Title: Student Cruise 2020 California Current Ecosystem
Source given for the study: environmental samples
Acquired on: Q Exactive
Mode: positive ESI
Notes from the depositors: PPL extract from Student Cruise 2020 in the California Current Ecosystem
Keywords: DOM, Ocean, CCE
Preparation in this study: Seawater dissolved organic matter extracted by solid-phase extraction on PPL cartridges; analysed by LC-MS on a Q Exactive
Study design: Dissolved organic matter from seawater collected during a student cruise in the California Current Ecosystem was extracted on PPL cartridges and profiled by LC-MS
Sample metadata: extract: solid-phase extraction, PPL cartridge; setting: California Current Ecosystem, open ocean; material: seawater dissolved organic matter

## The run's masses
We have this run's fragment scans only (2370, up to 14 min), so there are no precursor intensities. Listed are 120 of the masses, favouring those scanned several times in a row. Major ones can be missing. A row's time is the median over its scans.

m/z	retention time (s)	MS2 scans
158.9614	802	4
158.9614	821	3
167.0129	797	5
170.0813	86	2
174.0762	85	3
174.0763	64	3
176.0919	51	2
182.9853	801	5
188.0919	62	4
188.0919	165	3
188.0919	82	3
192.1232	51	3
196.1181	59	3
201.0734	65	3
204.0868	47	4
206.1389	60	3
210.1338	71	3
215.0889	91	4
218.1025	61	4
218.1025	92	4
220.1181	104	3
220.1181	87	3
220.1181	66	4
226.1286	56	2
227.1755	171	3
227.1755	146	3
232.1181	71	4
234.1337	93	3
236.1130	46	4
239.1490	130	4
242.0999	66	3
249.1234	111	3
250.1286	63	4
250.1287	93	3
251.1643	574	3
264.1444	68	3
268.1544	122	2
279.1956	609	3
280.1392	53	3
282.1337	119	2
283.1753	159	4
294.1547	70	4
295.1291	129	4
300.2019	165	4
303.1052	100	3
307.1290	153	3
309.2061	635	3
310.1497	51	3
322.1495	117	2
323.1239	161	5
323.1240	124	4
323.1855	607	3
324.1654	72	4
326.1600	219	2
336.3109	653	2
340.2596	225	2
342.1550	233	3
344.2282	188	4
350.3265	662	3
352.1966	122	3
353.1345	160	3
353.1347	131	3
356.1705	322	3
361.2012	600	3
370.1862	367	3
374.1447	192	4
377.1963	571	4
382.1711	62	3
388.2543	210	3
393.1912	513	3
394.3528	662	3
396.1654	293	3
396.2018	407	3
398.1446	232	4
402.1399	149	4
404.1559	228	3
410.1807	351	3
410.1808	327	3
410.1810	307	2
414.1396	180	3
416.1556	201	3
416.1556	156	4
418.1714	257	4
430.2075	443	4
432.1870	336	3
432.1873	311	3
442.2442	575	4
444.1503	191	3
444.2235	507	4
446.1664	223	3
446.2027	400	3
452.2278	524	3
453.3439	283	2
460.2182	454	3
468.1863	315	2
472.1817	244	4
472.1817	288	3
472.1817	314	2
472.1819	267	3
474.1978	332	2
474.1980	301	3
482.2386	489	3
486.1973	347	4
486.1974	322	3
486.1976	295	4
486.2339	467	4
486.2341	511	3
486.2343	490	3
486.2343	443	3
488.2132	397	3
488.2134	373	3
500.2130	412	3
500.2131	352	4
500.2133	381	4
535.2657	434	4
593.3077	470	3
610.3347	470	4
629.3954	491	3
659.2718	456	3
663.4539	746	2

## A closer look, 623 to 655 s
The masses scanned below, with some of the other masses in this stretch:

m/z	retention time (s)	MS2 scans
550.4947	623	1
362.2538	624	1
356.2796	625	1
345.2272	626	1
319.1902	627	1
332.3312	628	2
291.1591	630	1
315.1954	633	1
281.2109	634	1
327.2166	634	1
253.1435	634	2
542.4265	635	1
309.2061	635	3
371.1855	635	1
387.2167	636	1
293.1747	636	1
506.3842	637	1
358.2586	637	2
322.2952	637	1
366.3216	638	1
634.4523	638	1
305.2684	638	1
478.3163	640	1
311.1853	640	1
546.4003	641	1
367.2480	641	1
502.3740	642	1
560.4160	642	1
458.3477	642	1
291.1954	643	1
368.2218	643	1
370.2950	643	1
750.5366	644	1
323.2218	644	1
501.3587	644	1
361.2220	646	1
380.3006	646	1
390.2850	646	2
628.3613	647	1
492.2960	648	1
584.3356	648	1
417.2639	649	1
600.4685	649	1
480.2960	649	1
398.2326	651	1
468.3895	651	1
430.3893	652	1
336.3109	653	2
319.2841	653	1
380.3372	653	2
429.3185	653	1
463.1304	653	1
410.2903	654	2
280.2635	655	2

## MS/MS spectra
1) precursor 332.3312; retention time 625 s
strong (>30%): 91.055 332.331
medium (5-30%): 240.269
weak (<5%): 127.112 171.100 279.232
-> [M]+ of C23H42N: Benzyl-dimethyl-tetradecylammonium, CCCCCCCCCCCCCC[N+](C)(C)Cc1ccccc1, or an isomer much like it. Class: Benzene and substituted derivatives.
Peak assignments: 91.055 C7H7+ | 240.269 C16H34N+ loss of C7H8 | 332.331 C23H42N+ (precursor)

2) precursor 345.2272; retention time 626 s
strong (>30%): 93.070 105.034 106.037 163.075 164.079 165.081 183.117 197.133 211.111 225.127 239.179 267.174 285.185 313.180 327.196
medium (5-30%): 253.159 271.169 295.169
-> Ion formula probably C18H33O6+. This ion alone may not settle the call.

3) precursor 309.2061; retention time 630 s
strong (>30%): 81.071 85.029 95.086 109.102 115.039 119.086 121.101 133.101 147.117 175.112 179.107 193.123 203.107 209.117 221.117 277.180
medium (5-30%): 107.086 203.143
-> Ion formula C18H29O4+; adduct and structure open.
Peak assignments: 81.071 C6H9+ | 85.029 C4H5O2+ | 95.086 C7H11+ | 107.086 C8H11+ | 109.102 C8H13+ | 115.039 C5H7O3+ loss of C13H22O | 119.086 C9H11+ loss of C9H18O4 | 121.101 C9H13+ loss of C9H16O4 | 133.101 C10H13+ loss of C8H16O4 | 147.117 C11H15+ loss of C7H14O4 | 175.112 C12H15O+ loss of C6H14O3 | 179.107 C11H15O2+ loss of C7H14O2 | 193.123 C12H17O2+ loss of C6H12O2 | 203.143 C14H19O+ loss of C4H10O3 | 209.117 C12H17O3+ loss of C6H12O | 277.180 C17H25O3+ loss of CH4O

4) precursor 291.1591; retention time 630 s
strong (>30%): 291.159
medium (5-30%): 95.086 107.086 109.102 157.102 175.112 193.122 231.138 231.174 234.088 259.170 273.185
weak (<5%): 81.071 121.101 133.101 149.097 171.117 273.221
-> C17H23O4+; most likely C17H22O4 as [M+H]+. No structure assigned.
Peak assignments: 81.071 C6H9+ | 95.086 C7H11+ loss of C10H12O4 | 107.086 C8H11+ loss of C9H12O4 | 109.102 C8H13+ loss of C9H10O4 | 121.101 C9H13+ loss of C8H10O4 | 133.101 C10H13+ loss of C7H10O4 | 149.097 C10H13O+ loss of C7H10O3 | 157.102 C12H13+ loss of C5H10O4 | 171.117 C13H15+ loss of C4H8O4 | 175.112 C12H15O+ loss of C5H8O3 | 193.122 C12H17O2+ loss of C5H6O2 | 231.138 C15H19O2+ loss of C2H4O2 | 291.159 C17H23O4+ (precursor)

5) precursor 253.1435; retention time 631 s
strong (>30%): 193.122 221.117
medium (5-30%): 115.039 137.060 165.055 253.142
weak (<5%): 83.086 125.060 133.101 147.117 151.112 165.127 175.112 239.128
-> C14H21O4+; most likely C14H20O4 as [M+H]+. No structure assigned.
Peak assignments: 83.086 C6H11+ loss of C8H10O4 | 115.039 C5H7O3+ loss of C9H14O | 137.060 C8H9O2+ loss of C6H12O2 | 165.055 C9H9O3+ loss of C5H12O | 193.122 C12H17O2+ loss of C2H4O2 | 221.117 C13H17O3+ loss of CH4O | 253.142 C14H21O4+ (precursor)
Candidates for C14H20O4 [M+H]+, with the chance of each: COC(=O)CCC(=O)C1=C(C)C(=O)CCC1(C)C (in silico), p=0.09 | COC(=O)C1(C)CC2C(=O)CC1(C)C(=O)C2(C)C, p=0.07 | not listed, p=0.84

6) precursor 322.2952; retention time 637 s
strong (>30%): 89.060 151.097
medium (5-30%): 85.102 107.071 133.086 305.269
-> [M+NH4]+ of C17H36O4; a weak lead is 2-[2-(2-undecoxyethoxy)ethoxy]ethanol, CCCCCCCCCCCOCCOCCOCCO or something close to it. Class: Organooxygen compounds.
Peak assignments: 85.102 C6H13+ | 107.071 C4H11O3+ | 151.097 C6H15O4+ loss of C11H25N | 305.269 C17H37O4+ loss of NH3

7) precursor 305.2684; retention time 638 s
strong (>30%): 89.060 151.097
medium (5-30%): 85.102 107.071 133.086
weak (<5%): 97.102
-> Elutes with scan 6, and the two masses fit one molecule, C17H36O4, as [M+NH4]+ there and [M+H]+ here. The ion is then C17H37O4+.
Peak assignments: 85.102 C6H13+ | 107.071 C4H11O3+ loss of C13H26O | 151.097 C6H15O4+ loss of C11H22

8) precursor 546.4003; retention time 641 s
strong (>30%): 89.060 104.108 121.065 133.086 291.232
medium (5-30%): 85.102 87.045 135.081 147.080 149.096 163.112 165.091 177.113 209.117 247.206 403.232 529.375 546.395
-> Ion formula C29H56NO8+; adduct and structure open. Class: Benzene and substituted derivatives.
Peak assignments: 85.102 C6H13+ | 87.045 C4H7O2+ | 121.065 C8H9O+ | 135.081 C9H11O+ | 147.080 C10H11O+ | 149.096 C10H13O+ | 163.112 C11H15O+ | 165.091 C10H13O2+ | 209.117 C12H17O3+ | 247.206 C17H27O+ | 529.375 C29H53O8+ loss of NH3

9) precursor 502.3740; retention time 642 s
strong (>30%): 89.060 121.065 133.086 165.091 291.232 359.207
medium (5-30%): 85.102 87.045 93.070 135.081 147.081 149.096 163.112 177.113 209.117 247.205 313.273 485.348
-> Ion formula C27H52NO7+; adduct and structure open. Class: Benzene and substituted derivatives.
Peak assignments: 85.102 C6H13+ | 87.045 C4H7O2+ | 93.070 C7H9+ | 121.065 C8H9O+ | 135.081 C9H11O+ | 147.081 C10H11O+ | 149.096 C10H13O+ | 163.112 C11H15O+ | 165.091 C10H13O2+ | 209.117 C12H17O3+ | 359.207 C18H31O7+ loss of C9H21N | 485.348 C27H49O7+ loss of NH3

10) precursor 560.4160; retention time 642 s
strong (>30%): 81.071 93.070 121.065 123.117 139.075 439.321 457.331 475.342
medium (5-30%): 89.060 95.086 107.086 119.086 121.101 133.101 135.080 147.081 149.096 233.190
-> C30H58NO8+; most likely C30H54O8 as [M+NH4]+. No structure assigned.
Peak assignments: 81.071 C6H9+ | 93.070 C7H9+ | 95.086 C7H11+ | 107.086 C8H11+ | 119.086 C9H11+ | 121.065 C8H9O+ | 121.101 C9H13+ | 123.117 C9H15+ | 133.101 C10H13+ | 135.080 C9H11O+ | 139.075 C8H11O2+ | 147.081 C10H11O+ | 149.096 C10H13O+ | 233.190 C16H25O+

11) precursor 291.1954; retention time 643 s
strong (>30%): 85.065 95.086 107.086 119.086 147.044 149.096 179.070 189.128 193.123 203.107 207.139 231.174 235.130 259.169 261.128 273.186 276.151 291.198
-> C18H27O3+; most likely C18H26O3 as [M+H]+. No structure assigned.
Peak assignments: 85.065 C5H9O+ | 95.086 C7H11+ loss of C11H16O3 | 107.086 C8H11+ loss of C10H16O3 | 119.086 C9H11+ loss of C9H16O3 | 147.044 C9H7O2+ loss of C9H20O | 149.096 C10H13O+ loss of C8H14O2 | 179.070 C10H11O3+ loss of C8H16 | 189.128 C13H17O+ loss of C5H10O2 | 193.123 C12H17O2+ loss of C6H10O | 203.107 C13H15O2+ loss of C5H12O | 207.139 C13H19O2+ loss of C5H8O | 231.174 C16H23O+ loss of C2H4O2 | 259.169 C17H23O2+ loss of CH4O | 273.186 C18H25O2+ loss of H2O | 291.198 C18H27O3+ (precursor)
Candidates for C18H26O3 [M+H]+, with the chance of each: COC(=O)C=Cc1cc(C(C)(C)C)c(O)c(C(C)(C)C)c1, p=0.26 | COC(=O)C=Cc1cc(C(C)(C)C)cc(C(C)(C)C)c1O, p=0.03 | not listed, p=0.71

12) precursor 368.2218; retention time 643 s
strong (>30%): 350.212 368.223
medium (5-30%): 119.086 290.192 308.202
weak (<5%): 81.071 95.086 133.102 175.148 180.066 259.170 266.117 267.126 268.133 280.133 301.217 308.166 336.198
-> Ion formula C23H30NO3+; adduct and structure open.
Peak assignments: 81.071 C6H9+ | 95.086 C7H11+ | 119.086 C9H11+ | 133.102 C10H13+ | 175.148 C13H19+ loss of C10H11NO3 | 180.066 C9H10NO3+ loss of C14H20 | 259.170 C17H23O2+ loss of C6H7NO | 268.133 C17H18NO2+ loss of C6H12O | 280.133 C18H18NO2+ loss of C5H12O | 290.192 C21H24N+ loss of C2H6O3 | 301.217 C20H29O2+ loss of C3HNO | 308.166 C20H22NO2+ loss of C3H8O | 308.202 C21H26NO+ loss of C2H4O2 | 336.198 C22H26NO2+ loss of CH4O | 350.212 C23H28NO2+ loss of H2O | 368.223 C23H30NO3+ (precursor)

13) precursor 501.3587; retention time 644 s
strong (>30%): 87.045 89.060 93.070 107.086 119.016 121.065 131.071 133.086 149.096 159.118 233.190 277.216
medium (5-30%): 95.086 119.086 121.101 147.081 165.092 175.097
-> Ion formula probably C31H49O5+.
Peak assignments: 87.045 C4H7O2+ | 93.070 C7H9+ | 95.086 C7H11+ | 107.086 C8H11+ | 119.086 C9H11+ | 121.065 C8H9O+ | 121.101 C9H13+ | 131.071 C6H11O3+ | 147.081 C10H11O+ | 149.096 C10H13O+ | 159.118 C12H15+ | 165.092 C10H13O2+ | 175.097 C8H15O4+ | 233.190 C16H25O+

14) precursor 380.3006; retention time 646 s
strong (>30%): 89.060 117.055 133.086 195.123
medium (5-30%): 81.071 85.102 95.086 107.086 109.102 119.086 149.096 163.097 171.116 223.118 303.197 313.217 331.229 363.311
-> Ion formula probably C19H42NO6+.
Peak assignments: 81.071 C6H9+ | 85.102 C6H13+ | 89.060 C4H9O2+ | 95.086 C7H11+ | 107.086 C8H11+ | 109.102 C8H13+ | 117.055 C5H9O3+ | 119.086 C9H11+ | 133.086 C6H13O3+ | 149.096 C10H13O+ | 163.097 C7H15O4+ | 195.123 C8H19O5+ loss of C11H23NO | 223.118 C9H19O6+ loss of C10H23N

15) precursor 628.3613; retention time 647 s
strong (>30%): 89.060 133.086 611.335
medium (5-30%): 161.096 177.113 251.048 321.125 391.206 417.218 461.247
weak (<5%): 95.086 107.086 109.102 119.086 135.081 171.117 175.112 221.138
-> Mass differences fit NH3 to 611.335. Small ions: 133.086 C6H13O3+, 89.060 C4H9O2+. Often a marker: 133.086 (polyethylene glycol unit), 89.060 (polyethylene glycol unit); isomers are possible.

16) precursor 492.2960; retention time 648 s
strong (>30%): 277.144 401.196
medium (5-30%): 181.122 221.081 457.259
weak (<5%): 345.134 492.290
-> C27H42NO7+; most likely C27H38O7 as [M+NH4]+. No structure assigned.

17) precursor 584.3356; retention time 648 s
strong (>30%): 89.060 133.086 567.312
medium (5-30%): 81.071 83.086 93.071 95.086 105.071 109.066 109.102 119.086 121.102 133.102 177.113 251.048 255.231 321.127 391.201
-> Mass differences fit NH3 to 567.312. Small ions: 133.102 C10H13+, 133.086 C6H13O3+, 121.102 C9H13+, 119.086 C9H11+, 109.102 C8H13+, 105.071 C8H9+, 95.086 C7H11+, 93.071 C7H9+, 89.060 C4H9O2+. Often a marker: 133.086 (polyethylene glycol unit), 89.060 (polyethylene glycol unit); isomers are possible. Tentative formulas, best first: C29H50N3O7S+, score 0.38.

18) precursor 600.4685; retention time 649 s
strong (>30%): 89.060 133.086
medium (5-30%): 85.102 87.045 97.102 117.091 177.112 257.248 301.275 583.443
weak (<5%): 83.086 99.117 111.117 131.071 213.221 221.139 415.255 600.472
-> [M+NH4]+ of C30H62O10; a weak lead is CCCCCCCCCCOCC(C)OCC(C)OCCOCCOCCOCCOCCOCCOCCO or something close to it. Class: Organooxygen compounds.
Peak assignments: 85.102 C6H13+ | 87.045 C4H7O2+ | 89.060 C4H9O2+ | 97.102 C7H13+ | 117.091 C6H13O2+ | 133.086 C6H13O3+ | 177.112 C8H17O4+ | 257.248 C16H33O2+ | 301.275 C18H37O3+ | 583.443 C30H63O10+ loss of NH3 | 600.472 C30H66NO10+ (precursor)

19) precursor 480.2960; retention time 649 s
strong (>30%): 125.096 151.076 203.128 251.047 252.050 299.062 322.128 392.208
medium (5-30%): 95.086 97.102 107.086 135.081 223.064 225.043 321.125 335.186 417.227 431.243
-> Ion formula probably C26H42NO7+. A better scan would help confirm this.
Peak assignments: 95.086 C7H11+ | 97.102 C7H13+ | 107.086 C8H11+ | 125.096 C8H13O+ | 135.081 C9H11O+ | 151.076 C9H11O2+ | 203.128 C10H19O4+ | 223.064 C14H9NO2+• | 225.043 C13H7NO3+• | 335.186 C19H27O5+ loss of C7H15NO2 | 392.208 C21H30NO6+ loss of C5H12O | 431.243 C25H35O6+

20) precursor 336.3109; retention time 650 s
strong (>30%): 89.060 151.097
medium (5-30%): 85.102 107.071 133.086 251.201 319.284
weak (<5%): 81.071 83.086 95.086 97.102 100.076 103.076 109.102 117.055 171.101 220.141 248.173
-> [M+NH4]+ of C18H38O4; probably Triethylene Glycol Monododecyl Ether, CCCCCCCCCCCCOCCOCCOCCO or a near isomer. Class: Organooxygen compounds.
Peak assignments: 85.102 C6H13+ | 97.102 C7H13+ | 107.071 C4H11O3+ | 151.097 C6H15O4+ loss of C12H27N

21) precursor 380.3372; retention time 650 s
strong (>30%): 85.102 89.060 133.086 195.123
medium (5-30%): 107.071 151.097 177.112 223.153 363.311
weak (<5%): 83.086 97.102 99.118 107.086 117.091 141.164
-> [M+NH4]+ of C20H42O5; probably 3,6,9,12-Tetraoxatetracosan-1-ol, CCCCCCCCCCCCOCCOCCOCCOCCO or a near isomer. Class: Organooxygen compounds.
Peak assignments: 85.102 C6H13+ | 107.071 C4H11O3+ | 117.091 C6H13O2+ | 151.097 C6H15O4+ | 195.123 C8H19O5+ loss of C12H27N | 363.311 C20H43O5+ loss of NH3

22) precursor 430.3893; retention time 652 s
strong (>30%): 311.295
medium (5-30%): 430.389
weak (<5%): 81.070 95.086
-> Ion formula C25H52NO4+; adduct and structure open.

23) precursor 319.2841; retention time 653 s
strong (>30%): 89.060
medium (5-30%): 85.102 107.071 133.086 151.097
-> Elutes with scan 20, and the two masses fit one molecule, C18H38O4, as [M+NH4]+ there and [M+H]+ here. Level 2: Triethylene Glycol Monododecyl Ether | C18H38O4 | [M+H]+ | CCCCCCCCCCCCOCCOCCOCCO The spectrum does not place double bonds or branches.
Peak assignments: 85.102 C6H13+ | 107.071 C4H11O3+ | 151.097 C6H15O4+ loss of C12H24

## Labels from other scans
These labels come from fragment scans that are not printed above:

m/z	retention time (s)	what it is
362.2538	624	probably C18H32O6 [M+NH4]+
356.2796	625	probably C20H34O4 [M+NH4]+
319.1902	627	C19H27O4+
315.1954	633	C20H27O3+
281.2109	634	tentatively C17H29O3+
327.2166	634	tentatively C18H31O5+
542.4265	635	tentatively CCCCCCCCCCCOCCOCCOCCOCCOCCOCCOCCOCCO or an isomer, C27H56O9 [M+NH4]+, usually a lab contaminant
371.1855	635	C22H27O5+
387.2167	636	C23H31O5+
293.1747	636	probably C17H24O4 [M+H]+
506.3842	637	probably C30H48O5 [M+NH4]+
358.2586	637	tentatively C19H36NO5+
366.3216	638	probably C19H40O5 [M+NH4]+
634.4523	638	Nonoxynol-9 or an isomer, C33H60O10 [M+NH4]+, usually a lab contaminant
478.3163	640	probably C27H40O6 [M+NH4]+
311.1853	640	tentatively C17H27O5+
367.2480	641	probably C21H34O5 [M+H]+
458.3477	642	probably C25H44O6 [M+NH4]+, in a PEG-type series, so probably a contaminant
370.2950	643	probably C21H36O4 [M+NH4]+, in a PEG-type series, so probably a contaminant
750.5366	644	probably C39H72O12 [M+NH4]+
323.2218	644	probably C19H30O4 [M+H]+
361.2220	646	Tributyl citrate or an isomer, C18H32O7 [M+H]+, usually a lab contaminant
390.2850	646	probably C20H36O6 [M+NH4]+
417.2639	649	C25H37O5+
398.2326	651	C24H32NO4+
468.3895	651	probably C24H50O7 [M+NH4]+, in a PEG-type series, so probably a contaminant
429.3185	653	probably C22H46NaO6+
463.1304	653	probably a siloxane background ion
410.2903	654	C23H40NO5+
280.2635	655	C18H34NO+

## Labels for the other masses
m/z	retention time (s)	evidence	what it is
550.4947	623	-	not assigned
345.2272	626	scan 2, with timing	probably [M+H]+ of the molecule that gives 362.2538 (C18H32O6)
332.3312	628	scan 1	Benzyl-dimethyl-tetradecylammonium or an isomer, C23H42N [M]+, usually a lab contaminant
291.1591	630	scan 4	probably C17H22O4 [M+H]+
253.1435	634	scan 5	probably C14H20O4 [M+H]+
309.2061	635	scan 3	C18H29O4+
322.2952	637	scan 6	tentatively 2-[2-(2-undecoxyethoxy)ethoxy]ethanol or an isomer, C17H36O4 [M+NH4]+, usually a lab contaminant
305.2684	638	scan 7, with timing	probably [M+H]+ of the molecule that gives 322.2952 (tentatively 2-[2-(2-undecoxyethoxy)ethoxy]ethanol or an isomer), usually a lab contaminant
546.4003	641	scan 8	C29H56NO8+, in a PEG-type series, so probably a contaminant
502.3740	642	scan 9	C27H52NO7+, in a PEG-type series, so probably a contaminant
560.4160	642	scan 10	probably C30H54O8 [M+NH4]+
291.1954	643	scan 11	probably C18H26O3 [M+H]+
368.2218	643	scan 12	C23H30NO3+
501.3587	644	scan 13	tentatively C31H49O5+
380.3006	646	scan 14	tentatively C19H42NO6+
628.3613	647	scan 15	not assigned
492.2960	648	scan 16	probably C27H38O7 [M+NH4]+
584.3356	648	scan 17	not assigned
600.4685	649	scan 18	tentatively CCCCCCCCCCOCC(C)OCC(C)OCCOCCOCCOCCOCCOCCOCCO or an isomer, C30H62O10 [M+NH4]+, usually a lab contaminant
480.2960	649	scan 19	tentatively C26H42NO7+
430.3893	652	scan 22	probably C25H52NO4+
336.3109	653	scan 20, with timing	probably [M+NH4]+ of the molecule that gives 319.2841 (putatively Triethylene Glycol Monododecyl Ether or an isomer), usually a lab contaminant
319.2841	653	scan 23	putatively Triethylene Glycol Monododecyl Ether or an isomer, C18H38O4 [M+H]+, usually a lab contaminant
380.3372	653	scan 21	likely 3,6,9,12-Tetraoxatetracosan-1-ol or an isomer, C20H42O5 [M+NH4]+, usually a lab contaminant

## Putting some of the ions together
- At 624 s, 2 masses probably come from one molecule, C18H32O6: 362.2538 [M+NH4]+ and 345.2272 [M+H]+.
- At 637 s, 2 masses probably come from one molecule, tentatively 2-[2-(2-undecoxyethoxy)ethoxy]ethanol or an isomer (C17H36O4), usually a lab contaminant: 322.2952 [M+NH4]+ and 305.2684 [M+H]+.
- At 653 s, 2 masses probably come from one molecule, putatively Triethylene Glycol Monododecyl Ether or an isomer (C18H38O4), usually a lab contaminant: 319.2841 [M+H]+ and 336.3109 [M+NH4]+.